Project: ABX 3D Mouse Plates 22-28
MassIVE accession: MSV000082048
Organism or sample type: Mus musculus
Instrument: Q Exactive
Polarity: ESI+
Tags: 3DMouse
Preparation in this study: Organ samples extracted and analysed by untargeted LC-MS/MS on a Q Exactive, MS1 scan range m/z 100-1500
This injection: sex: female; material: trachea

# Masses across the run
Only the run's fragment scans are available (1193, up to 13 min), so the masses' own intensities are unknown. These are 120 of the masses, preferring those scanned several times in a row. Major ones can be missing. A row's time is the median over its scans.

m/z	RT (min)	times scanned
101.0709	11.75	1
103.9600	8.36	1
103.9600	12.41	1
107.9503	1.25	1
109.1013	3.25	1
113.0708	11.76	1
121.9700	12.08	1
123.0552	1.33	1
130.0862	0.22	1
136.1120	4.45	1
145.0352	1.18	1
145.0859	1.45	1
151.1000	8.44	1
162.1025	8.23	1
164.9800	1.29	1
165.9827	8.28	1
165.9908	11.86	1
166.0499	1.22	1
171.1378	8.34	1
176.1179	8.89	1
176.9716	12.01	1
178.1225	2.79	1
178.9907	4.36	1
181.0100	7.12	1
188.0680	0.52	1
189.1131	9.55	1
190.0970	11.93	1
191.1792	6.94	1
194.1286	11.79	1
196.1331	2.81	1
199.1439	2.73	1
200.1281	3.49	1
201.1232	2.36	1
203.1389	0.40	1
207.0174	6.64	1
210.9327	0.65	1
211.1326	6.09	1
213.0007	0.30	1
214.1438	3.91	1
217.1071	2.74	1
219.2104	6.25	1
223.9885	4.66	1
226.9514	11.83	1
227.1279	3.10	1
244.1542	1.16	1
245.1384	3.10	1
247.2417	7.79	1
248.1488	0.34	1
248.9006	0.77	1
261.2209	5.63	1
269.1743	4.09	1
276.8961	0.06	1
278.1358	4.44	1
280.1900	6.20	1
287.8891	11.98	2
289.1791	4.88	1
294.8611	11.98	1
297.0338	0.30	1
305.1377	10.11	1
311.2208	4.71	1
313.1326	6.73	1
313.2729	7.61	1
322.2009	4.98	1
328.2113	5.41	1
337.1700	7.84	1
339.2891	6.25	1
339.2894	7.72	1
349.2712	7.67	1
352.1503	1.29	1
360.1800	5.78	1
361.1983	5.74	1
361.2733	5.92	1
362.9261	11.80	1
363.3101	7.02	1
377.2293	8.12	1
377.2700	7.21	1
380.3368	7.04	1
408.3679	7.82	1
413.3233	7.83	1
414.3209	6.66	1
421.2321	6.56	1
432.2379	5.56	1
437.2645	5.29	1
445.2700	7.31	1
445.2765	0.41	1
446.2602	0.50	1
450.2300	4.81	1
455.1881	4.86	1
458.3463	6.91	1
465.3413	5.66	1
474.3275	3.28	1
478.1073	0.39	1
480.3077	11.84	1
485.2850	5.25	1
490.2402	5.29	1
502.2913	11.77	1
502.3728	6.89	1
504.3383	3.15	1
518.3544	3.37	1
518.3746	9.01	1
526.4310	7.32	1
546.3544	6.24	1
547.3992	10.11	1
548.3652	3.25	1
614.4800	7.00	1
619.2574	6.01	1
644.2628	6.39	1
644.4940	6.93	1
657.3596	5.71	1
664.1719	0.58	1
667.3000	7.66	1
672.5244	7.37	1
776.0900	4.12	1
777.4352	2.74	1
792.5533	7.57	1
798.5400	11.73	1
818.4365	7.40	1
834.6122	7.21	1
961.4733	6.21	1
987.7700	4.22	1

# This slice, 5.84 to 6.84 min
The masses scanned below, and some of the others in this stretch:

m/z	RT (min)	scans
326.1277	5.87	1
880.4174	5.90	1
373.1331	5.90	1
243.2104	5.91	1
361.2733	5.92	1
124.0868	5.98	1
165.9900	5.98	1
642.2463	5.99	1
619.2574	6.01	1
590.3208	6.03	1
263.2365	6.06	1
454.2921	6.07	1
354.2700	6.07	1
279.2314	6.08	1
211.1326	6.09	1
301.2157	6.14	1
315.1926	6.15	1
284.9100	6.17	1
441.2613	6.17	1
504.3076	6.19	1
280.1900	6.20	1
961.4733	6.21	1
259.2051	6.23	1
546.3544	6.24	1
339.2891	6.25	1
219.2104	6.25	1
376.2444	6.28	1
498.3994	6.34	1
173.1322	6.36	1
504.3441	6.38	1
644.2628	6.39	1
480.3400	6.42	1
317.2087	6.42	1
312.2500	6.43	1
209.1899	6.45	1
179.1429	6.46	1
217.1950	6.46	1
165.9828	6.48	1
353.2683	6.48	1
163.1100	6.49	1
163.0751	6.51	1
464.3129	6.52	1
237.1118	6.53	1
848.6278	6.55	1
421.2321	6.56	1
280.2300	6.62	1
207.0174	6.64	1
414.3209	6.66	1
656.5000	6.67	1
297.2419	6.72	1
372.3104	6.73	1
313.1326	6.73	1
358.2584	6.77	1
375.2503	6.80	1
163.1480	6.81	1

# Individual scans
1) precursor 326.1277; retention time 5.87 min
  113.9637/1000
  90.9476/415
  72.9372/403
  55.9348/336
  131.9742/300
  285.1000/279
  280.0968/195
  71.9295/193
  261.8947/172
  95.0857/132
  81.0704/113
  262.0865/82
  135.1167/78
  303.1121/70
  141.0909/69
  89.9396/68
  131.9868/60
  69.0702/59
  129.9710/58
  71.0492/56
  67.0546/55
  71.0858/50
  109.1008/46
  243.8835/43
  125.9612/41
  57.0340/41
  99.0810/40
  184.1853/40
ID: Likely iron adduct ion: FeC14H26N2O3+. (p = 0.81)

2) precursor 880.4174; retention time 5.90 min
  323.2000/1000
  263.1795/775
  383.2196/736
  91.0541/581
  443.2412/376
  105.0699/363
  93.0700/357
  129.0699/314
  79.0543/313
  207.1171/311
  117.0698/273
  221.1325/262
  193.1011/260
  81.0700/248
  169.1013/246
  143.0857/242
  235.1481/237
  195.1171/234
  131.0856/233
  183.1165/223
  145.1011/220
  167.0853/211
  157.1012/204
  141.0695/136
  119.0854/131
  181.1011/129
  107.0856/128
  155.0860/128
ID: Fragments with one fitting formula: 169.1013 C13H13+, 157.1012 C12H13+, 155.0860 C12H11+, 145.1011 C11H13+, 143.0857 C11H11+, 141.0695 C11H9+, 131.0856 C10H11+, 129.0699 C10H9+, 119.0854 C9H11+, 117.0698 C9H9+, 107.0856 C8H11+, 105.0699 C8H9+, 93.0700 C7H9+, 91.0541 C7H7+, 81.0700 C6H9+, 79.0543 C6H7+. Often a marker: 91.0541 (benzyl or tropylium); isomers are possible. Formula: undetermined. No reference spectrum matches.

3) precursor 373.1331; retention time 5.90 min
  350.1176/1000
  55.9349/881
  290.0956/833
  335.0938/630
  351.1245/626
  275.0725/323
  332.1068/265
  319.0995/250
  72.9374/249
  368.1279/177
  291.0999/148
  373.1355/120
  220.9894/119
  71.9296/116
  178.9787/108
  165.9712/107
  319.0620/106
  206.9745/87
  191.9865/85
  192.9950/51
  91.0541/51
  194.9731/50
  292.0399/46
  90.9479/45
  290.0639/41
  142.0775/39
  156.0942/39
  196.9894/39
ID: Likely iron adduct ion: FeC16H30N2O2Cl+. (p = 0.62)

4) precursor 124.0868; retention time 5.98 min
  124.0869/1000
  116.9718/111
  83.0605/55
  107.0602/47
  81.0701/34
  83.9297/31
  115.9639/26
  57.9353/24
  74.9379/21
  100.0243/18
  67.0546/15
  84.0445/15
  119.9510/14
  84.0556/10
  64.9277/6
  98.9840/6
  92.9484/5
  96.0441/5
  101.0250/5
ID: Ion formula C6H10N3+; adduct and structure open.

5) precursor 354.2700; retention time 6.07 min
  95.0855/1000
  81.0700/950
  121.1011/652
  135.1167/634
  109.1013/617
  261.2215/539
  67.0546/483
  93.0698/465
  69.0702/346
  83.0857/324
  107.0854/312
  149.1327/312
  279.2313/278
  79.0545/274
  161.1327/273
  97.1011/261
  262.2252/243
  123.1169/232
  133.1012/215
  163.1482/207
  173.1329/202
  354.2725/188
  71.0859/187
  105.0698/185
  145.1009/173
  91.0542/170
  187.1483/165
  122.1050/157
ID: Fragments with one fitting formula: 149.1327 C11H17+, 145.1009 C11H13+, 135.1167 C10H15+, 133.1012 C10H13+, 123.1169 C9H15+, 121.1011 C9H13+, 109.1013 C8H13+, 107.0854 C8H11+, 105.0698 C8H9+, 97.1011 C7H13+, 95.0855 C7H11+, 93.0698 C7H9+, 91.0542 C7H7+, 83.0857 C6H11+, 81.0700 C6H9+, 79.0545 C6H7+, 71.0859 C5H11+, 69.0702 C5H9+, 67.0546 C5H7+. Often a marker: 91.0542 (benzyl or tropylium); isomers are possible. Formula: undetermined. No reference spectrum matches.

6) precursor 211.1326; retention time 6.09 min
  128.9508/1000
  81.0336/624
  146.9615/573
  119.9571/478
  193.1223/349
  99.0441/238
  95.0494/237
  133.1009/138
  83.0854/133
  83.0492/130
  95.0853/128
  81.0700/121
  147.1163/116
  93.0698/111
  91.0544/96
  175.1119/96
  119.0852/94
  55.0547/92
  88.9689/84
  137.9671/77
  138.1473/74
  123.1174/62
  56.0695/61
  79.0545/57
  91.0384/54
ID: Ion formula probably C12H19O3+. (p = 0.86).
Peak formulas, by exact mass: m/z 193.1223 C12H17O2+ loss of H2O; m/z 175.1119 C12H15O+ loss of 2 H2O; m/z 147.1163 C11H15+ loss of CH2O2 + H2O; m/z 133.1009 C10H13+ loss of C2H6O3; m/z 123.1174 C9H15+ loss of C3H4O3; m/z 119.0852 C9H11+ loss of C3H8O3; m/z 99.0441 C5H7O2+; m/z 95.0853 C7H11+; m/z 95.0494 C6H7O+; m/z 93.0698 C7H9+; m/z 91.0544 C7H7+; m/z 91.0384 C3H7O3+; m/z 83.0854 C6H11+; m/z 83.0492 C5H7O+; m/z 81.0700 C6H9+; m/z 81.0336 C5H5O+; m/z 79.0545 C6H7+; m/z 55.0547 C4H7+

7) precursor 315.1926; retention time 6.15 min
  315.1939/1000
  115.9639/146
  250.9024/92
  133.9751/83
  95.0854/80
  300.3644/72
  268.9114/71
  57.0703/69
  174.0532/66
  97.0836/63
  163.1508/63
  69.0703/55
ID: Ion formula probably C18H28NaO3+. This scan alone may not settle the call.

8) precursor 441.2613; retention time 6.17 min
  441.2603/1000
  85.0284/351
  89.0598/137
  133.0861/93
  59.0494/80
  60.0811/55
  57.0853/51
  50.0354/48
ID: Ion formula probably C25H38NaO5+. This scan alone may not settle the call. (p = 0.64).
Peak formulas, by exact mass: m/z 441.2603 precursor; m/z 85.0284 C4H5O2+; m/z 59.0494 C3H7O+

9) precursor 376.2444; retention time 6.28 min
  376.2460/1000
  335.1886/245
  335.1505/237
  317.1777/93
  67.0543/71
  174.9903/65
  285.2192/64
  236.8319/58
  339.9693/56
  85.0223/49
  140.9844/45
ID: Ion formula C20H35NNaO4+; adduct and structure open. Another ion of the same compound would help confirm this.

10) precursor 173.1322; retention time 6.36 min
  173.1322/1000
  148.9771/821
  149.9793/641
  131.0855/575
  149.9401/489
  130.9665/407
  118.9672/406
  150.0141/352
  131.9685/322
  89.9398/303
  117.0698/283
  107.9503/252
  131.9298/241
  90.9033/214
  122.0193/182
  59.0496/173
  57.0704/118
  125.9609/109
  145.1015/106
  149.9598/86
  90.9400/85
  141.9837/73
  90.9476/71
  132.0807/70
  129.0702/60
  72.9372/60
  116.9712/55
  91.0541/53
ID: Ion formula probably C13H17+. This scan alone may not settle the call. Much of the strong signal is not assigned to this ion.

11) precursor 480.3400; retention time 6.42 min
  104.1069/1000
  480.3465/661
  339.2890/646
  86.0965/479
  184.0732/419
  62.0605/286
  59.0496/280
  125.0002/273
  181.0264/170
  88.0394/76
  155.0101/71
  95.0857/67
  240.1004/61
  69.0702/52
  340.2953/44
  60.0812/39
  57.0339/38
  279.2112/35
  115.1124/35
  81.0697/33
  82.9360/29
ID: Fragments with one fitting formula: 104.1069 C5H14NO+, 95.0857 C7H11+, 88.0394 C3H6NO2+, 86.0965 C5H12N+, 69.0702 C5H9+, 62.0605 C2H8NO+, 59.0496 C3H7O+. Often a marker: 104.1069 (choline); isomers are possible. Formula: undetermined. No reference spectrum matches.

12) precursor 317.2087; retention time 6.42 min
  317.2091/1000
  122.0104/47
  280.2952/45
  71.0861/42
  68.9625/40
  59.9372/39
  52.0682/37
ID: Ion formula probably C18H30NaO3+. This scan alone may not settle the call.

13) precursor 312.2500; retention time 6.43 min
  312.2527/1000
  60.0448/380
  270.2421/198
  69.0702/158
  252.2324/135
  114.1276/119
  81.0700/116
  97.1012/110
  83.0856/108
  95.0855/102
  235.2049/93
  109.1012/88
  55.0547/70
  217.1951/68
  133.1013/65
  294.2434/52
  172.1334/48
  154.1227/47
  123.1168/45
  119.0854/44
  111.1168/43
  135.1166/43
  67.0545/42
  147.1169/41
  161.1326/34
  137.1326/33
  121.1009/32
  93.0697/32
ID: Fragments with one fitting formula: 114.1276 C7H16N+, 111.1168 C8H15+, 109.1012 C8H13+, 97.1012 C7H13+, 95.0855 C7H11+, 93.0697 C7H9+, 83.0856 C6H11+, 81.0700 C6H9+, 69.0702 C5H9+, 67.0545 C5H7+, 60.0448 C2H6NO+, 55.0547 C4H7+. Formula: undetermined. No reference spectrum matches.

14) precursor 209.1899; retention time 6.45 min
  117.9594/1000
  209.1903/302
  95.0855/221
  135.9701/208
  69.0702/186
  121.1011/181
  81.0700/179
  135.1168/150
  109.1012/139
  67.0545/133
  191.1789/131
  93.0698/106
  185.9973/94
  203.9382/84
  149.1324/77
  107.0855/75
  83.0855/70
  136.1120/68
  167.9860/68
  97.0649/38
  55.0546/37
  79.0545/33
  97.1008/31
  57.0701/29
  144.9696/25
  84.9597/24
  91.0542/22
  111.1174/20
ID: Ion formula C14H25O+; adduct and structure open. (p = 1.00).
Peak formulas, by exact mass: m/z 209.1903 precursor; m/z 191.1789 C14H23+ loss of H2O; m/z 149.1324 C11H17+ loss of C3H8O; m/z 135.1168 C10H15+ loss of C4H10O; m/z 121.1011 C9H13+ loss of C5H12O; m/z 109.1012 C8H13+; m/z 107.0855 C8H11+; m/z 95.0855 C7H11+; m/z 93.0698 C7H9+; m/z 83.0855 C6H11+; m/z 81.0700 C6H9+; m/z 69.0702 C5H9+; m/z 67.0545 C5H7+

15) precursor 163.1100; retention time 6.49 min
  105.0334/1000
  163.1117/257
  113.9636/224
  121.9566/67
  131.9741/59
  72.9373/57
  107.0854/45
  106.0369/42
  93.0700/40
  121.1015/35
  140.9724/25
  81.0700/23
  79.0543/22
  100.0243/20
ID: Likely formula C11H14O ([M+H]+, ion C11H15O+). (p = 0.72).
Peak formulas, by exact mass: m/z 163.1117 precursor; m/z 107.0854 C8H11+ loss of C3H4O; m/z 105.0334 C7H5O+ loss of C4H10; m/z 93.0700 C7H9+ loss of C4H6O
Structure candidates for C11H14O [M+H]+, most likely first: 2-methyl-2,3,4,4a-tetrahydrocyclohepta[b]pyran, CC1CCC2C=CC=CC=C2O1, p=0.07; 2,4-dimethyl-1-propoxycyclohexa-1,3-dien-5-yne, CCCOc1c#cc(C)cc1C, p=0.04; 3-butan-2-yl-3H-cyclopenta[c]furan, CCC(C)C1OC=C2C=CC=C21, p=0.03; not listed, p=0.86

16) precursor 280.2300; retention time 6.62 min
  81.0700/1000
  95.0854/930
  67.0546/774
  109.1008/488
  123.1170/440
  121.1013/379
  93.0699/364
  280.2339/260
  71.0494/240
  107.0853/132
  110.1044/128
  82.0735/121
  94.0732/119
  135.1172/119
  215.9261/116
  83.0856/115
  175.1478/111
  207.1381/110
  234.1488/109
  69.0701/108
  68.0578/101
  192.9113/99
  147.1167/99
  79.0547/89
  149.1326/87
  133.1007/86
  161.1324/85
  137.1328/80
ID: Fragments with one fitting formula: 79.0547 C6H7+, 71.0494 C4H7O+, 69.0701 C5H9+, 67.0546 C5H7+. Formula: undetermined. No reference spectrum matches.

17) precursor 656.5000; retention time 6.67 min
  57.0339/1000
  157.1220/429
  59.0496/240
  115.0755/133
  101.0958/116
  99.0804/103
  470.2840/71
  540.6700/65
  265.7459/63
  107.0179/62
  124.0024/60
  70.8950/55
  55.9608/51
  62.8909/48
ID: Tentative formulas, best first: C37H71NO6P+ 0.69. Top candidate: [M+H]+ of C37H70NO6P. Under C37H71NO6P+: assigned ions: 157.1220 C9H17O2+, 115.0755 C6H11O2+, 101.0958 C6H13O+, 99.0804 C6H11O+, 59.0496 C3H7O+, 57.0339 C3H5O+. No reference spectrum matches.

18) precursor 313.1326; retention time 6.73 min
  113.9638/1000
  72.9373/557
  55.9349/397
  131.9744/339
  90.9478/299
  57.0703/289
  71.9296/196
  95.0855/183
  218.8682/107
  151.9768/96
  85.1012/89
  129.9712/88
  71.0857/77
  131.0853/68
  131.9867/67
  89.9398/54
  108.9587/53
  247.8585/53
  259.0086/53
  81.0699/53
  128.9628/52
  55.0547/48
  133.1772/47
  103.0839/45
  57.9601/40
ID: Likely iron adduct ion: FeC14H27NO3+. (p = 0.69)

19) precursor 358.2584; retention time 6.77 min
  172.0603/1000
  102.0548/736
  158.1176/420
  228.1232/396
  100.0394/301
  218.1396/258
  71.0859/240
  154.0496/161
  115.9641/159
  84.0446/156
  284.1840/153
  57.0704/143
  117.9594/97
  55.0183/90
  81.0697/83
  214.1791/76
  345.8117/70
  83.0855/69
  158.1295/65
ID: Likely formula C19H35NO5 ([M+H]+, ion C19H36NO5+). (p = 0.90).
Peak formulas, by exact mass: m/z 228.1232 C11H18NO4+; m/z 218.1396 C10H20NO4+; m/z 214.1791 C12H24NO2+; m/z 172.0603 C7H10NO4+; m/z 158.1176 C8H16NO2+; m/z 154.0496 C7H8NO3+; m/z 102.0548 C4H8NO2+; m/z 100.0394 C4H6NO2+; m/z 84.0446 C4H6NO+; m/z 83.0855 C6H11+; m/z 81.0697 C6H9+; m/z 71.0859 C5H11+; m/z 57.0704 C4H9+; m/z 55.0183 C3H3O+

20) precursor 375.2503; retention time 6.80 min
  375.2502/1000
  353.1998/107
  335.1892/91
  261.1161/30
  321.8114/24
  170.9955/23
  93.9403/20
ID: Ion formula probably C21H36NaO4+. Another ion of the same compound would help confirm this.

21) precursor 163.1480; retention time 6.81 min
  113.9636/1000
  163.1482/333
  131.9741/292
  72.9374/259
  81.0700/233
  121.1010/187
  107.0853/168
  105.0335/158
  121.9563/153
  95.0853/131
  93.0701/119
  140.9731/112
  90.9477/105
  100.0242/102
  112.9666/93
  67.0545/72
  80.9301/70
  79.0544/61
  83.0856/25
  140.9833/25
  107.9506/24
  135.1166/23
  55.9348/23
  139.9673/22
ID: Ion formula probably C12H19+. This spectrum alone may not be enough to confirm it. Much of the strong signal is not assigned to this ion.

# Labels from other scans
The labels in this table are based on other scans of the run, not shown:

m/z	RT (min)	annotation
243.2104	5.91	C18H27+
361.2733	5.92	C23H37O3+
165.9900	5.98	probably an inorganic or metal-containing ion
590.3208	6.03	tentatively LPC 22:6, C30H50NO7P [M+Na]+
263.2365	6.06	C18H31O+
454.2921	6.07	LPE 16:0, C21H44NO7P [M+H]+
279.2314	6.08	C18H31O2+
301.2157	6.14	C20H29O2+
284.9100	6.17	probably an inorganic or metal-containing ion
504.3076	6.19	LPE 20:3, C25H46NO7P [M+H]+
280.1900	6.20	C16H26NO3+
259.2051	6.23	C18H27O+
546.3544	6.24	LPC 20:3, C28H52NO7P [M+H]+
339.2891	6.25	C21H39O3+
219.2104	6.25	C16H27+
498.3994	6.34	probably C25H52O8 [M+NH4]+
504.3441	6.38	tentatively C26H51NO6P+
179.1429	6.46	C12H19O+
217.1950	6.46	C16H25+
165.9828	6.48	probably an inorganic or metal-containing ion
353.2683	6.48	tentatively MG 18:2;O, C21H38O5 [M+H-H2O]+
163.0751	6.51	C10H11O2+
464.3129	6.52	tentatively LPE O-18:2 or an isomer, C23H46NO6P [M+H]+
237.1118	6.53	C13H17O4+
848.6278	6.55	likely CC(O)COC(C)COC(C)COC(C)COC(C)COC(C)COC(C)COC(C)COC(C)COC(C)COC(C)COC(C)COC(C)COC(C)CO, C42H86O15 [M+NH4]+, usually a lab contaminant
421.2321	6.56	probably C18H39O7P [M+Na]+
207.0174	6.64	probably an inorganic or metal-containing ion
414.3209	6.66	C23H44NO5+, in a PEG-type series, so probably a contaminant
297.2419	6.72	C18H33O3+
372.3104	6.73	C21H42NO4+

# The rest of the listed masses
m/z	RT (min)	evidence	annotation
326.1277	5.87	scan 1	probably an iron adduct ion
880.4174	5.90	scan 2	unassigned
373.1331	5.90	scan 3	probably an iron adduct ion
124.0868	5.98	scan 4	probably C6H10N3+
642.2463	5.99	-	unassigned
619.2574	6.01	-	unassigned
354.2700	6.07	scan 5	unassigned
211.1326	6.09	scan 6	tentatively C12H19O3+
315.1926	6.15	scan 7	tentatively C18H28NaO3+
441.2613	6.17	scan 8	tentatively C25H38NaO5+
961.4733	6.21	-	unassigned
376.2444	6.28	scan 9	probably C20H35NNaO4+
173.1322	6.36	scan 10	tentatively C13H17+ (the spectrum may be mixed)
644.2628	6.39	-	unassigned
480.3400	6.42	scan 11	unassigned
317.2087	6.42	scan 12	tentatively C18H30NaO3+
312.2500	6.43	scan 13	unassigned
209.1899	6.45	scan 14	C14H25O+
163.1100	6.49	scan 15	probably C11H14O [M+H]+
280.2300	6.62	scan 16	unassigned
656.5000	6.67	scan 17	unassigned
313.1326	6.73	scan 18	probably an iron adduct ion
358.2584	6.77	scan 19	probably C19H35NO5 [M+H]+
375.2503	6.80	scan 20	tentatively C21H36NaO4+
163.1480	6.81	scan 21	tentatively C12H19+ (the spectrum may be mixed)